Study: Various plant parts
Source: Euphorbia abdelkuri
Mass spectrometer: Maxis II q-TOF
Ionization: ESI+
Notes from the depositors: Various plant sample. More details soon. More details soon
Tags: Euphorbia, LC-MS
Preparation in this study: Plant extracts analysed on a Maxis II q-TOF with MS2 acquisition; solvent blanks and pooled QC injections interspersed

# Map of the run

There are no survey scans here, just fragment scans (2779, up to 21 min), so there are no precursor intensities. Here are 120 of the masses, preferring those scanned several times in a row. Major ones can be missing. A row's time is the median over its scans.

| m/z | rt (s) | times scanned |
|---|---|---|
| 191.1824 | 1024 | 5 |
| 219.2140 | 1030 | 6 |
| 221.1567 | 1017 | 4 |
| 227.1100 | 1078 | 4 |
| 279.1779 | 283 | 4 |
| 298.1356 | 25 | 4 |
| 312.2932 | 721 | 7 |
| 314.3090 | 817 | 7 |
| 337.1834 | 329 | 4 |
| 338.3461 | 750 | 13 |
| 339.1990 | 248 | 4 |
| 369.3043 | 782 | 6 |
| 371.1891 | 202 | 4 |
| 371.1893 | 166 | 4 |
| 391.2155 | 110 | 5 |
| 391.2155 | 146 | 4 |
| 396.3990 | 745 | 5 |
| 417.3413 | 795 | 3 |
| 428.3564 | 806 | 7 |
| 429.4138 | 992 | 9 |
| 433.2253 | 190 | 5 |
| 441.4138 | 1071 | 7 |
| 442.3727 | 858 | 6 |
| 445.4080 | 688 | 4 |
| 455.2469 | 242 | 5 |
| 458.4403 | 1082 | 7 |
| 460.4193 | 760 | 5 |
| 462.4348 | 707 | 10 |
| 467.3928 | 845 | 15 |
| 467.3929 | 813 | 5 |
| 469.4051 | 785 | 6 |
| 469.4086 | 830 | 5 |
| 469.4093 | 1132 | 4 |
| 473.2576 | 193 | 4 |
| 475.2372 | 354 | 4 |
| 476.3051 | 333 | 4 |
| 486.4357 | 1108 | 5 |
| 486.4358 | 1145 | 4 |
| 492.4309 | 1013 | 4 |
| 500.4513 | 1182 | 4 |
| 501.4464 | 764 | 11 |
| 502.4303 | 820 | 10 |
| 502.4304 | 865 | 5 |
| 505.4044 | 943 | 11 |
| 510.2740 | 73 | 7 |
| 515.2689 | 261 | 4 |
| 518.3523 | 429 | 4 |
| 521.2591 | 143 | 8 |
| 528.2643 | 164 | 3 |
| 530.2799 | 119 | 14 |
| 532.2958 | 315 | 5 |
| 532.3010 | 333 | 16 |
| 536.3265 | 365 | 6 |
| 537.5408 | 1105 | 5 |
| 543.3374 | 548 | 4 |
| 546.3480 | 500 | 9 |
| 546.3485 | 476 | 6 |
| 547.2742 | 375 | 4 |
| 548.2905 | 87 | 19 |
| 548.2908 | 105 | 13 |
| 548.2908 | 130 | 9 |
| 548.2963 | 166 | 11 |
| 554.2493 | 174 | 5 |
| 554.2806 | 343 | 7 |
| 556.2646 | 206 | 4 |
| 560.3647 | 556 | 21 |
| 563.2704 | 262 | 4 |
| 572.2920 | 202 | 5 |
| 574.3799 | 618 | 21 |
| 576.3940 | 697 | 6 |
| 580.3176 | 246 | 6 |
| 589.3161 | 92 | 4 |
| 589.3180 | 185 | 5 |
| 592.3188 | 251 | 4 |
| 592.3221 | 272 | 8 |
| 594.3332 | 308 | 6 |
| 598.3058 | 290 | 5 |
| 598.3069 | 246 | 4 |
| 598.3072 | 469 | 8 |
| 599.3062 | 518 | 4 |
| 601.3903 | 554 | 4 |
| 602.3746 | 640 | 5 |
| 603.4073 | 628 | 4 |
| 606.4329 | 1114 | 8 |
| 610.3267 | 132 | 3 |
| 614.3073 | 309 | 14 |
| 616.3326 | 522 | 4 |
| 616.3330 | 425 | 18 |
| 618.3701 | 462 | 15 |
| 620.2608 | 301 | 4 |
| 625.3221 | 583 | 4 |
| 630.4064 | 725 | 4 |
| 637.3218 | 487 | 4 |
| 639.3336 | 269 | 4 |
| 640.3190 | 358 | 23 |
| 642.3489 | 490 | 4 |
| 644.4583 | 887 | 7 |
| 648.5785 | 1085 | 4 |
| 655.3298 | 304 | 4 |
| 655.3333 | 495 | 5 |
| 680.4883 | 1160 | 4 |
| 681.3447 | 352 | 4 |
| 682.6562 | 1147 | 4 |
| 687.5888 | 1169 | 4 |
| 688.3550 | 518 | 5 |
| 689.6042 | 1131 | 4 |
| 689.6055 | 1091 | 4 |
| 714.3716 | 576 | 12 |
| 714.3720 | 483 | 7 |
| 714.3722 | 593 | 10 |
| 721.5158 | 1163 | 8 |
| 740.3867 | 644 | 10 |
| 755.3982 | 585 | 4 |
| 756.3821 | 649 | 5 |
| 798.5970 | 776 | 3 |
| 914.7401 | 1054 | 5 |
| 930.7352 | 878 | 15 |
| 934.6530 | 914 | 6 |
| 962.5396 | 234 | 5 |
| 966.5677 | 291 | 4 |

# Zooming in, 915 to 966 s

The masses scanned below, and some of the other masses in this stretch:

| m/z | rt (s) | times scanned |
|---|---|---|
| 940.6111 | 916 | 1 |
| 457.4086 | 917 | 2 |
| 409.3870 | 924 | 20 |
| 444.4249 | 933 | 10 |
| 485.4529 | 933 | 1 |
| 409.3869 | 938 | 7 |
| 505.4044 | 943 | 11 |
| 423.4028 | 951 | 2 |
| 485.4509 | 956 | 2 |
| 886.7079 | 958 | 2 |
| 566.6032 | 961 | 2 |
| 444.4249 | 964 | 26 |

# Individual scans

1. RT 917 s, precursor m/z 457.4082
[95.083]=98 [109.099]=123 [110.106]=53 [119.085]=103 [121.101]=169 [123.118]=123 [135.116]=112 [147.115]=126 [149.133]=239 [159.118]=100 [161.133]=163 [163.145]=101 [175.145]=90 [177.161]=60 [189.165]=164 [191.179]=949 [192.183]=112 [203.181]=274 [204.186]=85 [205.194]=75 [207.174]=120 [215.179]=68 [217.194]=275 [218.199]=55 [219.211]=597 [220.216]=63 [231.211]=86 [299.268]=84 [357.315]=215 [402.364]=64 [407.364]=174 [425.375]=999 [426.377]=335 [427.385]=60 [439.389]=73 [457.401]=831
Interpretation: Tentative composition C31H53O2+. A better scan would help confirm this. (p = 0.71).
Annotated peaks: 109.099 = C8H13+; 119.085 = C9H11+; 121.101 = C9H13+; 123.118 = C9H15+; 135.116 = C10H15+; 147.115 = C11H15+; 149.133 = C11H17+; 161.133 = C12H17+; 189.165 = C14H21+; 191.179 = C14H23+; 203.181 = C15H23+; 205.194 = C15H25+; 207.174 = C14H23O+; 215.179 = C16H23+; 217.194 = C16H25+; 219.211 = C16H27+; 231.211 = C17H27+; 357.315 = C25H41O+ (C6H12O lost); 407.364 = C30H47+; 425.375 = C30H49O+ (CH4O lost); 439.389 = C31H51O+ (H2O lost); 457.401 = precursor

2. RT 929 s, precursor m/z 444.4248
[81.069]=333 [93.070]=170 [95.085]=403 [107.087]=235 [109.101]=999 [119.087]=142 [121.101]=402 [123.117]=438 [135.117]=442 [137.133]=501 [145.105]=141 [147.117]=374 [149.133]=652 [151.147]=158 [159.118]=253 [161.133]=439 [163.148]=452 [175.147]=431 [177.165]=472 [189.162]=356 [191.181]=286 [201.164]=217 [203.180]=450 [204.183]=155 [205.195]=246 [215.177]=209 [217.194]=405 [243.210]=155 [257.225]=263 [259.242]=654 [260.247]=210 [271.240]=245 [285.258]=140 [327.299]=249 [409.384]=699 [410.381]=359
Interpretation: Ion formula C30H54NO+; adduct and structure open. (p = 1.00).
Annotated peaks: 81.069 = C6H9+; 93.070 = C7H9+; 95.085 = C7H11+; 109.101 = C8H13+; 121.101 = C9H13+; 123.117 = C9H15+; 135.117 = C10H15+; 137.133 = C10H17+; 147.117 = C11H15+; 149.133 = C11H17+; 151.147 = C11H19+; 159.118 = C12H15+; 161.133 = C12H17+; 163.148 = C12H19+; 175.147 = C13H19+; 177.165 = C13H21+; 189.162 = C14H21+; 191.181 = C14H23+; 201.164 = C15H21+; 203.180 = C15H23+; 205.195 = C15H25+; 215.177 = C16H23+; 217.194 = C16H25+; 243.210 = C18H27+; 257.225 = C19H29+ (C11H25NO lost); 259.242 = C19H31+ (C11H23NO lost); 271.240 = C20H31+ (C10H23NO lost); 285.258 = C21H33+ (C9H21NO lost); 409.384 = C30H49+ (H2O + NH3 lost); 410.381 = C29H48N+

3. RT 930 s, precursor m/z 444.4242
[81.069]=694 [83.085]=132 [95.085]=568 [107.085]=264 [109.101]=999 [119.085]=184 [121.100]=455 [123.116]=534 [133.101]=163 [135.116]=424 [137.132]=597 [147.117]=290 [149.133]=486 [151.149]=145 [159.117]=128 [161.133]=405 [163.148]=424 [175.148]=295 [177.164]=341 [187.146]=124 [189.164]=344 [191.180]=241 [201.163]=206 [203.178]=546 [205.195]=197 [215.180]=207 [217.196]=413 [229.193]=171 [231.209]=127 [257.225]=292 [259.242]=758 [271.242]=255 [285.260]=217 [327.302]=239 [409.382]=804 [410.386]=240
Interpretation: Likely formula C30H50O ([M+NH4]+, ion C30H54NO+). A better scan would help confirm this. (p = 0.72).
Annotated peaks: 81.069 = C6H9+; 83.085 = C6H11+; 95.085 = C7H11+; 107.085 = C8H11+; 109.101 = C8H13+; 119.085 = C9H11+; 121.100 = C9H13+; 123.116 = C9H15+; 133.101 = C10H13+; 135.116 = C10H15+; 137.132 = C10H17+; 147.117 = C11H15+; 149.133 = C11H17+; 151.149 = C11H19+; 159.117 = C12H15+; 161.133 = C12H17+; 163.148 = C12H19+; 175.148 = C13H19+; 177.164 = C13H21+; 187.146 = C14H19+; 189.164 = C14H21+; 191.180 = C14H23+; 201.163 = C15H21+; 203.178 = C15H23+; 205.195 = C15H25+; 215.180 = C16H23+; 217.196 = C16H25+; 229.193 = C17H25+; 231.209 = C17H27+; 257.225 = C19H29+ (C11H25NO lost); 259.242 = C19H31+ (C11H23NO lost); 271.242 = C20H31+ (C10H23NO lost); 285.260 = C21H33+ (C9H21NO lost); 327.302 = C24H39+ (C6H15NO lost); 409.382 = C30H49+ (H2O + NH3 lost)

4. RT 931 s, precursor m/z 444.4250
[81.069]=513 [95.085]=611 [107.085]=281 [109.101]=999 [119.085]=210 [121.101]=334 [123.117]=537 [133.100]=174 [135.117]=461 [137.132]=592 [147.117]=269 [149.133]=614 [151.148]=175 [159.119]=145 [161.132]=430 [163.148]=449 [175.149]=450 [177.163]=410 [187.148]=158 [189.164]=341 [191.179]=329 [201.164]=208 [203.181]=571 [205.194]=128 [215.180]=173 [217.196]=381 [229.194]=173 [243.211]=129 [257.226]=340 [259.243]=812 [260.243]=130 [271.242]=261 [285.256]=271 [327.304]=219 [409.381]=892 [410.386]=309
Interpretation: Likely formula C30H50O ([M+NH4]+, ion C30H54NO+). (p = 0.95).
Structure candidates, most likely first: 2,3-Oxidosqualene, CC(C)=CCCC(C)=CCCC(C)=CCCC=C(C)CCC=C(C)CCC1OC1(C)C as [M+NH4]+, p=0.18; C=CC(C)(O)CCC=C(C)CCC=C(C)CCC=C(C)CCC=C(C)CCC=C(C)C as [M+NH4]+, p=0.04; 12-hydroxysqualene, CC(C)=CCCC(C)=CCCC(C)=CCC(O)C=C(C)CCC=C(C)CCC=C(C)C as [M+NH4]+, p=0.03; CC(C)=CCCC(C)(O)C1CCC2(C)C1CCC1C3(C)CCC(N)C(C)(C)C3CCC12C as [M+H]+, p=0.03; other, p=0.72
Annotated peaks: 81.069 = C6H9+; 95.085 = C7H11+; 107.085 = C8H11+; 109.101 = C8H13+; 119.085 = C9H11+; 121.101 = C9H13+; 123.117 = C9H15+; 133.100 = C10H13+; 135.117 = C10H15+; 137.132 = C10H17+; 147.117 = C11H15+; 149.133 = C11H17+; 151.148 = C11H19+; 161.132 = C12H17+; 163.148 = C12H19+; 175.149 = C13H19+; 177.163 = C13H21+; 187.148 = C14H19+; 189.164 = C14H21+; 191.179 = C14H23+; 201.164 = C15H21+; 203.181 = C15H23+; 205.194 = C15H25+; 215.180 = C16H23+; 217.196 = C16H25+; 229.194 = C17H25+; 243.211 = C18H27+; 257.226 = C19H29+ (C11H25NO lost); 259.243 = C19H31+ (C11H23NO lost); 271.242 = C20H31+ (C10H23NO lost); 285.256 = C21H33+ (C9H21NO lost); 327.304 = C24H39+ (C6H15NO lost); 409.381 = C30H49+ (H2O + NH3 lost)

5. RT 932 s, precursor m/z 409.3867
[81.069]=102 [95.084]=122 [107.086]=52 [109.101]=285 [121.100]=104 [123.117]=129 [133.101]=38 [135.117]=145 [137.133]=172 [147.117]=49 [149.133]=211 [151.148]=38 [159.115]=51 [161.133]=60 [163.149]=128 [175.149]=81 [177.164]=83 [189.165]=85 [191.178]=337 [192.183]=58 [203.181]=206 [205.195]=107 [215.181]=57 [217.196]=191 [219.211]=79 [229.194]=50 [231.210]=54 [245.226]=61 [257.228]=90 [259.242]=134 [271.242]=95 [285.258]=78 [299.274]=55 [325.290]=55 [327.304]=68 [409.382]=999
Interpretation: Ion formula C30H49+; adduct and structure open. (p = 1.00).
Annotated peaks: 81.069 = C6H9+; 95.084 = C7H11+; 107.086 = C8H11+; 109.101 = C8H13+; 121.100 = C9H13+; 123.117 = C9H15+; 133.101 = C10H13+; 135.117 = C10H15+; 137.133 = C10H17+; 147.117 = C11H15+; 149.133 = C11H17+; 151.148 = C11H19+; 159.115 = C12H15+; 161.133 = C12H17+; 163.149 = C12H19+; 175.149 = C13H19+; 177.164 = C13H21+; 189.165 = C14H21+; 191.178 = C14H23+; 203.181 = C15H23+; 205.195 = C15H25+; 215.181 = C16H23+ (C14H26 lost); 217.196 = C16H25+ (C14H24 lost); 219.211 = C16H27+ (C14H22 lost); 229.194 = C17H25+ (C13H24 lost); 231.210 = C17H27+ (C13H22 lost); 245.226 = C18H29+ (C12H20 lost); 257.228 = C19H29+ (C11H20 lost); 259.242 = C19H31+ (C11H18 lost); 271.242 = C20H31+ (C10H18 lost); 285.258 = C21H33+ (C9H16 lost); 299.274 = C22H35+ (C8H14 lost); 325.290 = C24H37+ (C6H12 lost); 327.304 = C24H39+ (C6H10 lost); 409.382 = precursor

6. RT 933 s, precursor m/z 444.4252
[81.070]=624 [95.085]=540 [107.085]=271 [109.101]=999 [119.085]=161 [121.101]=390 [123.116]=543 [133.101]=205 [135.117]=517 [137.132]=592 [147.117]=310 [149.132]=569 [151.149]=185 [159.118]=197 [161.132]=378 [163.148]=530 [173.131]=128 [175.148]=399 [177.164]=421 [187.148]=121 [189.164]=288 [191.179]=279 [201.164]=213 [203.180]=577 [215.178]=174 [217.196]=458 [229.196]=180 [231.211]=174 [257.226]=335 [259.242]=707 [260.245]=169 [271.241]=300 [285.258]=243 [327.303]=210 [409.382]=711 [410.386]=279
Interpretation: Likely formula C30H50O ([M+NH4]+, ion C30H54NO+). (p = 0.95).
Structure candidates, most likely first: 2,3-Oxidosqualene, CC(C)=CCCC(C)=CCCC(C)=CCCC=C(C)CCC=C(C)CCC1OC1(C)C as [M+NH4]+, p=0.18; C=CC(C)(O)CCC=C(C)CCC=C(C)CCC=C(C)CCC=C(C)CCC=C(C)C as [M+NH4]+, p=0.04; 12-hydroxysqualene, CC(C)=CCCC(C)=CCCC(C)=CCC(O)C=C(C)CCC=C(C)CCC=C(C)C as [M+NH4]+, p=0.03; CC(C)=CCCC(C)(O)C1CCC2(C)C1CCC1C3(C)CCC(N)C(C)(C)C3CCC12C as [M+H]+, p=0.03; other, p=0.72
Annotated peaks: 81.070 = C6H9+; 95.085 = C7H11+; 107.085 = C8H11+; 109.101 = C8H13+; 119.085 = C9H11+; 121.101 = C9H13+; 123.116 = C9H15+; 133.101 = C10H13+; 135.117 = C10H15+; 137.132 = C10H17+; 147.117 = C11H15+; 149.132 = C11H17+; 151.149 = C11H19+; 159.118 = C12H15+; 161.132 = C12H17+; 163.148 = C12H19+; 173.131 = C13H17+; 175.148 = C13H19+; 177.164 = C13H21+; 187.148 = C14H19+; 189.164 = C14H21+; 191.179 = C14H23+; 201.164 = C15H21+; 203.180 = C15H23+; 215.178 = C16H23+; 217.196 = C16H25+; 229.196 = C17H25+; 231.211 = C17H27+; 257.226 = C19H29+ (C11H25NO lost); 259.242 = C19H31+ (C11H23NO lost); 271.241 = C20H31+ (C10H23NO lost); 285.258 = C21H33+ (C9H21NO lost); 327.303 = C24H39+ (C6H15NO lost); 409.382 = C30H49+ (H2O + NH3 lost)

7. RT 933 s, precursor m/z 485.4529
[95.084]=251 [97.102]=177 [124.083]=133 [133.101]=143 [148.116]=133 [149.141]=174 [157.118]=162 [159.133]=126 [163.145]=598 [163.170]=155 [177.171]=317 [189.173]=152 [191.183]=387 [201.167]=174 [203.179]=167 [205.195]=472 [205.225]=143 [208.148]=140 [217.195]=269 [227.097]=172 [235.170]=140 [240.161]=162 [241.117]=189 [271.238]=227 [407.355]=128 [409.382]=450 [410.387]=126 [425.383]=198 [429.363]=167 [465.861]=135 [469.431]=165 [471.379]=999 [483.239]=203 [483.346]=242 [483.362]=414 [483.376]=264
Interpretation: By mass alone: 149.141 C5H17N4O+, 97.102 C7H13+.

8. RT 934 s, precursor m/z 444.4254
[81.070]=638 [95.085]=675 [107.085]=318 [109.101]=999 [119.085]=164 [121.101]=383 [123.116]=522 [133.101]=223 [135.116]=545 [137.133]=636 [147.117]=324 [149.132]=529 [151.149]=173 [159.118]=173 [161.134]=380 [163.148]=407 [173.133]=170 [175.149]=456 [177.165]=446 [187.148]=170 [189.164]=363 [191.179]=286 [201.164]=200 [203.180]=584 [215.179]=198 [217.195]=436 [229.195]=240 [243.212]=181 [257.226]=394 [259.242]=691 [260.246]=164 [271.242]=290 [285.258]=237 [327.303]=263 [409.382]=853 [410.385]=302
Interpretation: Likely formula C30H50O ([M+NH4]+, ion C30H54NO+). (p = 0.95).
Structure candidates, most likely first: 2,3-Oxidosqualene, CC(C)=CCCC(C)=CCCC(C)=CCCC=C(C)CCC=C(C)CCC1OC1(C)C as [M+NH4]+, p=0.18; C=CC(C)(O)CCC=C(C)CCC=C(C)CCC=C(C)CCC=C(C)CCC=C(C)C as [M+NH4]+, p=0.04; 12-hydroxysqualene, CC(C)=CCCC(C)=CCCC(C)=CCC(O)C=C(C)CCC=C(C)CCC=C(C)C as [M+NH4]+, p=0.03; CC(C)=CCCC(C)(O)C1CCC2(C)C1CCC1C3(C)CCC(N)C(C)(C)C3CCC12C as [M+H]+, p=0.03; other, p=0.72
Annotated peaks: 81.070 = C6H9+; 95.085 = C7H11+; 107.085 = C8H11+; 109.101 = C8H13+; 119.085 = C9H11+; 121.101 = C9H13+; 123.116 = C9H15+; 133.101 = C10H13+; 135.116 = C10H15+; 137.133 = C10H17+; 147.117 = C11H15+; 149.132 = C11H17+; 151.149 = C11H19+; 159.118 = C12H15+; 161.134 = C12H17+; 163.148 = C12H19+; 173.133 = C13H17+; 175.149 = C13H19+; 177.165 = C13H21+; 187.148 = C14H19+; 189.164 = C14H21+; 191.179 = C14H23+; 201.164 = C15H21+; 203.180 = C15H23+; 215.179 = C16H23+; 217.195 = C16H25+; 229.195 = C17H25+; 243.212 = C18H27+; 257.226 = C19H29+ (C11H25NO lost); 259.242 = C19H31+ (C11H23NO lost); 271.242 = C20H31+ (C10H23NO lost); 285.258 = C21H33+ (C9H21NO lost); 327.303 = C24H39+ (C6H15NO lost); 409.382 = C30H49+ (H2O + NH3 lost)

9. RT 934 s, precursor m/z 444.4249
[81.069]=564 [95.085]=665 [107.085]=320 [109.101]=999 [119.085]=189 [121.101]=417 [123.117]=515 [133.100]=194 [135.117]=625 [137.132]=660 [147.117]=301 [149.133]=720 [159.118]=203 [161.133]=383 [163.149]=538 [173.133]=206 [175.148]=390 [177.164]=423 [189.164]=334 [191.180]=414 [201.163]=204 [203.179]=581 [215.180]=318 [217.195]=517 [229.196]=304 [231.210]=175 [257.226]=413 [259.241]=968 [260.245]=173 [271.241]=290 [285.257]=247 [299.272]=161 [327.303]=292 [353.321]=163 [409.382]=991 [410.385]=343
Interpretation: Likely formula C30H50O ([M+NH4]+, ion C30H54NO+). (p = 0.95).
Structure candidates, most likely first: 2,3-Oxidosqualene, CC(C)=CCCC(C)=CCCC(C)=CCCC=C(C)CCC=C(C)CCC1OC1(C)C as [M+NH4]+, p=0.18; C=CC(C)(O)CCC=C(C)CCC=C(C)CCC=C(C)CCC=C(C)CCC=C(C)C as [M+NH4]+, p=0.04; 12-hydroxysqualene, CC(C)=CCCC(C)=CCCC(C)=CCC(O)C=C(C)CCC=C(C)CCC=C(C)C as [M+NH4]+, p=0.03; CC(C)=CCCC(C)(O)C1CCC2(C)C1CCC1C3(C)CCC(N)C(C)(C)C3CCC12C as [M+H]+, p=0.03; other, p=0.72
Annotated peaks: 81.069 = C6H9+; 95.085 = C7H11+; 107.085 = C8H11+; 109.101 = C8H13+; 119.085 = C9H11+; 121.101 = C9H13+; 123.117 = C9H15+; 133.100 = C10H13+; 135.117 = C10H15+; 137.132 = C10H17+; 147.117 = C11H15+; 149.133 = C11H17+; 159.118 = C12H15+; 161.133 = C12H17+; 163.149 = C12H19+; 173.133 = C13H17+; 175.148 = C13H19+; 177.164 = C13H21+; 189.164 = C14H21+; 191.180 = C14H23+; 201.163 = C15H21+; 203.179 = C15H23+; 215.180 = C16H23+; 217.195 = C16H25+; 229.196 = C17H25+; 231.210 = C17H27+; 257.226 = C19H29+ (C11H25NO lost); 259.241 = C19H31+ (C11H23NO lost); 271.241 = C20H31+ (C10H23NO lost); 285.257 = C21H33+ (C9H21NO lost); 299.272 = C22H35+ (C8H19NO lost); 327.303 = C24H39+ (C6H15NO lost); 409.382 = C30H49+ (H2O + NH3 lost)

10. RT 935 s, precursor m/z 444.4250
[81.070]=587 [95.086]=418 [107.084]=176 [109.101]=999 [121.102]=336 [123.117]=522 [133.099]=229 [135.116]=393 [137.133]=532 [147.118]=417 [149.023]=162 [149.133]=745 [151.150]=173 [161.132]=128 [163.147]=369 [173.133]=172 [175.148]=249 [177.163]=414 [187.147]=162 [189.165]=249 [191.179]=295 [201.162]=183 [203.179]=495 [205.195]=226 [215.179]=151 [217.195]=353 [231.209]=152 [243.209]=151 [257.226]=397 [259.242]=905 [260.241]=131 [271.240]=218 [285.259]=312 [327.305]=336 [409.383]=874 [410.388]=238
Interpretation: Likely formula C30H50O ([M+NH4]+, ion C30H54NO+). (p = 0.95).
Structure candidates, most likely first: 2,3-Oxidosqualene, CC(C)=CCCC(C)=CCCC(C)=CCCC=C(C)CCC=C(C)CCC1OC1(C)C as [M+NH4]+, p=0.18; C=CC(C)(O)CCC=C(C)CCC=C(C)CCC=C(C)CCC=C(C)CCC=C(C)C as [M+NH4]+, p=0.04; 12-hydroxysqualene, CC(C)=CCCC(C)=CCCC(C)=CCC(O)C=C(C)CCC=C(C)CCC=C(C)C as [M+NH4]+, p=0.03; CC(C)=CCCC(C)(O)C1CCC2(C)C1CCC1C3(C)CCC(N)C(C)(C)C3CCC12C as [M+H]+, p=0.03; other, p=0.72
Annotated peaks: 81.070 = C6H9+; 95.086 = C7H11+; 107.084 = C8H11+; 109.101 = C8H13+; 121.102 = C9H13+; 123.117 = C9H15+; 133.099 = C10H13+; 135.116 = C10H15+; 137.133 = C10H17+; 147.118 = C11H15+; 149.133 = C11H17+; 161.132 = C12H17+; 163.147 = C12H19+; 173.133 = C13H17+; 175.148 = C13H19+; 177.163 = C13H21+; 187.147 = C14H19+; 189.165 = C14H21+; 191.179 = C14H23+; 201.162 = C15H21+; 203.179 = C15H23+; 205.195 = C15H25+; 215.179 = C16H23+; 217.195 = C16H25+; 231.209 = C17H27+; 243.209 = C18H27+; 257.226 = C19H29+ (C11H25NO lost); 259.242 = C19H31+ (C11H23NO lost); 271.240 = C20H31+ (C10H23NO lost); 285.259 = C21H33+ (C9H21NO lost); 327.305 = C24H39+ (C6H15NO lost); 409.383 = C30H49+ (H2O + NH3 lost)

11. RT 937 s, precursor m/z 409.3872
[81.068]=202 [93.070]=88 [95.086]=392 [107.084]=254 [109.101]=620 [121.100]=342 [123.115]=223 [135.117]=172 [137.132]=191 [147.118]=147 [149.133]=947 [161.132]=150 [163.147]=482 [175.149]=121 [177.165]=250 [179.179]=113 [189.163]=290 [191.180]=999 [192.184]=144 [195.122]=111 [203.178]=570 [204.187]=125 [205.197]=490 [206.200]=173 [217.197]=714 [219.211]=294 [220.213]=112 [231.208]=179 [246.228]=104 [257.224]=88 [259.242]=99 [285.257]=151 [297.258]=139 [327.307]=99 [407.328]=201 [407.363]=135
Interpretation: Ion formula C30H49+; adduct and structure open. (p = 1.00).
Structure candidates, most likely first: beta-amyrin, CC1(C)CCC2(C)CCC3(C)C(=CCC4C5(C)CCC(O)C(C)(C)C5CCC43C)C2C1 as [M+H-H2O]+, p=0.07; Dammarenediol II, CC(C)=CCCC(C)(O)C1CCC2(C)C1CCC1C3(C)CCC(O)C(C)(C)C3CCC12C as [M+H-2H2O]+, p=0.06; other, p=0.87
Annotated peaks: 81.068 = C6H9+; 93.070 = C7H9+; 95.086 = C7H11+; 107.084 = C8H11+; 109.101 = C8H13+; 121.100 = C9H13+; 123.115 = C9H15+; 135.117 = C10H15+; 137.132 = C10H17+; 147.118 = C11H15+; 149.133 = C11H17+; 161.132 = C12H17+; 163.147 = C12H19+; 175.149 = C13H19+; 177.165 = C13H21+; 179.179 = C13H23+; 189.163 = C14H21+; 191.180 = C14H23+; 203.178 = C15H23+; 205.197 = C15H25+; 217.197 = C16H25+ (C14H24 lost); 219.211 = C16H27+ (C14H22 lost); 231.208 = C17H27+ (C13H22 lost); 257.224 = C19H29+ (C11H20 lost); 259.242 = C19H31+ (C11H18 lost); 285.257 = C21H33+ (C9H16 lost); 297.258 = C22H33+ (C8H16 lost); 327.307 = C24H39+ (C6H10 lost)

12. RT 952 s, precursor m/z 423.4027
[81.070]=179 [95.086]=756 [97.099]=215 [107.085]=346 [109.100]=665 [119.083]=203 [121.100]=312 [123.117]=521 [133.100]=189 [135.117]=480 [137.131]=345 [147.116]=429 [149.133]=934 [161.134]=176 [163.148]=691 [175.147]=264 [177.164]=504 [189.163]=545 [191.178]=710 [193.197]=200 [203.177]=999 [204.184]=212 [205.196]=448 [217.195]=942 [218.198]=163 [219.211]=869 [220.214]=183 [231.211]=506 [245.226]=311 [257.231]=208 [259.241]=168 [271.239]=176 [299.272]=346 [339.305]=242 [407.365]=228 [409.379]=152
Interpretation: Tentative composition C31H51+. (p = 0.81).
Annotated peaks: 81.070 = C6H9+; 95.086 = C7H11+; 97.099 = C7H13+; 107.085 = C8H11+; 109.100 = C8H13+; 121.100 = C9H13+; 123.117 = C9H15+; 133.100 = C10H13+; 135.117 = C10H15+; 137.131 = C10H17+; 147.116 = C11H15+; 149.133 = C11H17+; 161.134 = C12H17+; 163.148 = C12H19+; 175.147 = C13H19+; 177.164 = C13H21+; 189.163 = C14H21+; 191.178 = C14H23+; 193.197 = C14H25+; 203.177 = C15H23+; 205.196 = C15H25+; 217.195 = C16H25+; 219.211 = C16H27+; 231.211 = C17H27+ (C14H24 lost); 245.226 = C18H29+ (C13H22 lost); 259.241 = C19H31+ (C12H20 lost); 271.239 = C20H31+ (C11H20 lost); 299.272 = C22H35+ (C9H16 lost); 339.305 = C25H39+ (C6H12 lost); 407.365 = C30H47+ (CH4 lost); 409.379 = C30H49+ (CH2 lost)

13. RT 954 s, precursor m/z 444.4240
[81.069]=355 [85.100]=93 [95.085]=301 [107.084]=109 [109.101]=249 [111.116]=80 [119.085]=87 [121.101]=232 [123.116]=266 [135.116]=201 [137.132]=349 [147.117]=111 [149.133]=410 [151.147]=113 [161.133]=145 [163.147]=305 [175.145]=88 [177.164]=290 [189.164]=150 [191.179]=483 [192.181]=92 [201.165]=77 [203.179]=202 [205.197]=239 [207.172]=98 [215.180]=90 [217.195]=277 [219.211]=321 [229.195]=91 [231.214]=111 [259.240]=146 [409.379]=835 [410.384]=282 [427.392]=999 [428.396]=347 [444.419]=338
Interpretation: Likely formula C30H50O ([M+NH4]+, ion C30H54NO+). (p = 0.87). Likely class: Prenol lipids.
Annotated peaks: 81.069 = C6H9+; 85.100 = C6H13+; 95.085 = C7H11+; 107.084 = C8H11+; 109.101 = C8H13+; 111.116 = C8H15+; 119.085 = C9H11+; 121.101 = C9H13+; 123.116 = C9H15+; 135.116 = C10H15+; 137.132 = C10H17+; 147.117 = C11H15+; 149.133 = C11H17+; 151.147 = C11H19+; 161.133 = C12H17+; 163.147 = C12H19+; 177.164 = C13H21+; 189.164 = C14H21+; 191.179 = C14H23+; 201.165 = C15H21+; 203.179 = C15H23+; 205.197 = C15H25+; 207.172 = C14H23O+; 215.180 = C16H23+; 217.195 = C16H25+; 219.211 = C16H27+; 229.195 = C17H25+; 259.240 = C19H31+ (C11H23NO lost); 409.379 = C30H49+ (H2O + NH3 lost); 427.392 = C30H51O+ (NH3 lost); 444.419 = precursor

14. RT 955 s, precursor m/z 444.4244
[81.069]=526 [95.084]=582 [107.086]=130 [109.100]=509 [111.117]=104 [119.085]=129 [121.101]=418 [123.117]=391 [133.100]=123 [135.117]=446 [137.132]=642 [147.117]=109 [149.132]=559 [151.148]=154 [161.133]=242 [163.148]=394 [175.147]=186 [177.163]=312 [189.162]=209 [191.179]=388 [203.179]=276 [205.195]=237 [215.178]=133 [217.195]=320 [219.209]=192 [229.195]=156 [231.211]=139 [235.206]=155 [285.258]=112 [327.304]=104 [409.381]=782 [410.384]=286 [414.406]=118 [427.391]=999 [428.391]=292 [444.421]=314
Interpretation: Ion formula C30H54NO+; adduct and structure open. (p = 0.93). Likely class: Prenol lipids.
Annotated peaks: 81.069 = C6H9+; 95.084 = C7H11+; 107.086 = C8H11+; 109.100 = C8H13+; 111.117 = C8H15+; 119.085 = C9H11+; 121.101 = C9H13+; 123.117 = C9H15+; 133.100 = C10H13+; 135.117 = C10H15+; 137.132 = C10H17+; 147.117 = C11H15+; 149.132 = C11H17+; 151.148 = C11H19+; 161.133 = C12H17+; 163.148 = C12H19+; 175.147 = C13H19+; 177.163 = C13H21+; 189.162 = C14H21+; 191.179 = C14H23+; 203.179 = C15H23+; 205.195 = C15H25+; 215.178 = C16H23+; 217.195 = C16H25+; 219.209 = C16H27+; 229.195 = C17H25+; 231.211 = C17H27+; 235.206 = C16H27O+; 285.258 = C21H33+ (C9H21NO lost); 327.304 = C24H39+ (C6H15NO lost); 409.381 = C30H49+ (H2O + NH3 lost); 414.406 = C29H52N+ (CH2O lost); 427.391 = C30H51O+ (NH3 lost); 428.391 = C29H50NO+ (CH4 lost); 444.421 = precursor

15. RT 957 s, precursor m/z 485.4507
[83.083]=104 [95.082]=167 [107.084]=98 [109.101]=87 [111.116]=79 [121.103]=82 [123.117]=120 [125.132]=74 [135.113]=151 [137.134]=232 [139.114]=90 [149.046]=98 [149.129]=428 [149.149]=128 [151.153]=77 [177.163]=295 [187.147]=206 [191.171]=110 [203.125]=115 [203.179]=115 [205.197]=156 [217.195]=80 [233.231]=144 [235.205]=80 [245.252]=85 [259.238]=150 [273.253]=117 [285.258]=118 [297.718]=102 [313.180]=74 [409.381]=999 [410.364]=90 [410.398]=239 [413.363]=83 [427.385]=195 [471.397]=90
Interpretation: Tentative composition C32H57N2O+. This ion alone may not settle the call. Much of the strong signal is not assigned to this ion.

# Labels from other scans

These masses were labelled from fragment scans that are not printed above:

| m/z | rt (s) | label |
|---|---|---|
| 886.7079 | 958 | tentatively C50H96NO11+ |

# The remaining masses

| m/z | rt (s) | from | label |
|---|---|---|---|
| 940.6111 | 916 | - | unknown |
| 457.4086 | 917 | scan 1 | tentatively C31H53O2+ |
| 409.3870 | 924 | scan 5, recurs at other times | C30H49+ (perhaps background, or a peak's tail) |
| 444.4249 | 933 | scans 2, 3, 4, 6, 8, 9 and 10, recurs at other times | probably C30H50O [M+NH4]+ (perhaps background, or a peak's tail) |
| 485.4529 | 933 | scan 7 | unknown |
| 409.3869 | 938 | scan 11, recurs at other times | C30H49+ (perhaps background, or a peak's tail) |
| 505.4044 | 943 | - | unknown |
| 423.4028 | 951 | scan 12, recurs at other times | tentatively C31H51+ (perhaps background, or a peak's tail) |
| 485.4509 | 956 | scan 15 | tentatively C32H57N2O+ (the spectrum may be mixed) |
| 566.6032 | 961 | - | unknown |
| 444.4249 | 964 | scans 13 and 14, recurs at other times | probably C30H50O [M+NH4]+ (perhaps background, or a peak's tail) |